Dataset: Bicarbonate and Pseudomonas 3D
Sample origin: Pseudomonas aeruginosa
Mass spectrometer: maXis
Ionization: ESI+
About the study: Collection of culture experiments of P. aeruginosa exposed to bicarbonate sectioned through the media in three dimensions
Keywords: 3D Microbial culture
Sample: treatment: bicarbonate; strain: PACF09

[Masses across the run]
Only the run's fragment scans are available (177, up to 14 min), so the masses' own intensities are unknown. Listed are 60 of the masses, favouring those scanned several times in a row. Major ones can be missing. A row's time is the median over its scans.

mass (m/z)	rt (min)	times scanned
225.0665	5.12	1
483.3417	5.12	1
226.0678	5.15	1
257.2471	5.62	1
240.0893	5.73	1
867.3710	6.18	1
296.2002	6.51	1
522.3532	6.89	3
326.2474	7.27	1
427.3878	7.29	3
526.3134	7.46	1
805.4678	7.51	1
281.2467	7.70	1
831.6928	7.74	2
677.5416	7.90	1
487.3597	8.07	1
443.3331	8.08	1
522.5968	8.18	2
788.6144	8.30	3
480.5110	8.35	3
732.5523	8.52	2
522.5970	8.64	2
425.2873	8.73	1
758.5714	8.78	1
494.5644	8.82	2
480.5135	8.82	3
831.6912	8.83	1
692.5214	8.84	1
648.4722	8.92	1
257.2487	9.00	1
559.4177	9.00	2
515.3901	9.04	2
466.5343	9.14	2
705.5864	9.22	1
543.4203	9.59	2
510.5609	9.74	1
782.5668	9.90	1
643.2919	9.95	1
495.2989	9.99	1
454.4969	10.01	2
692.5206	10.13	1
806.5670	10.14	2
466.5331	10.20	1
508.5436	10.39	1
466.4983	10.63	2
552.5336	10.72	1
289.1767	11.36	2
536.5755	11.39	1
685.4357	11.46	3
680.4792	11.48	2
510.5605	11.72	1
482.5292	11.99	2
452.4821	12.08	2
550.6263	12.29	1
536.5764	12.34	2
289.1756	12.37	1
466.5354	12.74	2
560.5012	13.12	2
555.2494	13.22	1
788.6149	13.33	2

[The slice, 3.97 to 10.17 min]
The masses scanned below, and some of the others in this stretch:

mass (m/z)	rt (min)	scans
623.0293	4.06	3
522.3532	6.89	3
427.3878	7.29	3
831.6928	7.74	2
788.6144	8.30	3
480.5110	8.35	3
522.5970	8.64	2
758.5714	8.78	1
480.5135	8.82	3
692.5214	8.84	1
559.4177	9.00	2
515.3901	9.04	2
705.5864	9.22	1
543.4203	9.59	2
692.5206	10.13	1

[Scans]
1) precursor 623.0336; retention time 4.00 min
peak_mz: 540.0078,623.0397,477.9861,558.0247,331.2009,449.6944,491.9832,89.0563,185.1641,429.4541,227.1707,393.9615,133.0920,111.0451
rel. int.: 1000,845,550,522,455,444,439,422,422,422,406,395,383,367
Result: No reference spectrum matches. No formula scored well. Small ions: 111.0451 C6H7O2+.

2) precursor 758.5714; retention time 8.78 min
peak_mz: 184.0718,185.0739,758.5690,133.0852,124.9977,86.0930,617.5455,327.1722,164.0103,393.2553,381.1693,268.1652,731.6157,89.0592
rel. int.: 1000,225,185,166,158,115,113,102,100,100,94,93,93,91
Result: Composition C42H81NO8P+; not identified further. (p = 0.99).
Annotated peaks: 164.0103 C4H7NO4P+ | 184.0718 C5H15NO4P+ | 268.1652 C11H27NO4P+ | 617.5455 C40H73O4+ | 758.5690 C42H81NO8P+ (precursor)

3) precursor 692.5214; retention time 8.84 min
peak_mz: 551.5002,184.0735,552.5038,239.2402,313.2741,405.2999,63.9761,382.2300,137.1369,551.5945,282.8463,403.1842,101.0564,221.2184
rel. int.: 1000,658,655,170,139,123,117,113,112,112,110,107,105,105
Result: Composition C37H75NO8P+; not identified further. (p = 0.99). Likely class: Glycerophospholipids.
Annotated peaks: 184.0735 C5H15NO4P+ | 313.2741 C19H37O3+ | 551.5002 C35H67O4+

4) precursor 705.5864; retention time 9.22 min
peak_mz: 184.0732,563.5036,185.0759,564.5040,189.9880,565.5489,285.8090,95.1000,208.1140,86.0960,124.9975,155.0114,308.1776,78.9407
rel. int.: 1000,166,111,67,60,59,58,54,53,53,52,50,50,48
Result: Level 3: SM 34:0;O2 | C39H81N2O6P | [M+H]+. Only the total of carbons and double bonds is known.
Annotated peaks: 86.0960 C5H12N+ | 124.9975 C4HN2O3+ | 184.0732 C5H15NO4P+

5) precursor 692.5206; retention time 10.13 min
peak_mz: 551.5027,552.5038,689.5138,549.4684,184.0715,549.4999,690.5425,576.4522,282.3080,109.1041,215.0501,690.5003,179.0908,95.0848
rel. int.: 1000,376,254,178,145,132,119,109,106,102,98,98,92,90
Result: Composition C37H75NO8P+; not identified further. (p = 0.99).
Annotated peaks: 95.0848 C7H11+ | 179.0908 C7H15O5+ | 549.4999 C32H70O4P+ | 551.5027 C35H67O4+ | 576.4522 C35H63NO3P+

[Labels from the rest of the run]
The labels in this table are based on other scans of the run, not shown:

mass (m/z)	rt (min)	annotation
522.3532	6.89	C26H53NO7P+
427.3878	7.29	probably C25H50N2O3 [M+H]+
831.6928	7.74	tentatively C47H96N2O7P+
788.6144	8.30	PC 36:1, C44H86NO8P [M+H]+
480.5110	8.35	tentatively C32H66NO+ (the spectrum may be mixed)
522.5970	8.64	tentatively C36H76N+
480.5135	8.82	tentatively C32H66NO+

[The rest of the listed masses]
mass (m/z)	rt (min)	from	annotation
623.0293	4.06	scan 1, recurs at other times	unassigned (perhaps background, or a peak's tail)
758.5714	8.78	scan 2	C42H81NO8P+
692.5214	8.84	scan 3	C37H75NO8P+
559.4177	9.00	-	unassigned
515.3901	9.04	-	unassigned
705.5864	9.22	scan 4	SM 34:0;O2, C39H81N2O6P [M+H]+
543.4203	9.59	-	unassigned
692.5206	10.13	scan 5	C37H75NO8P+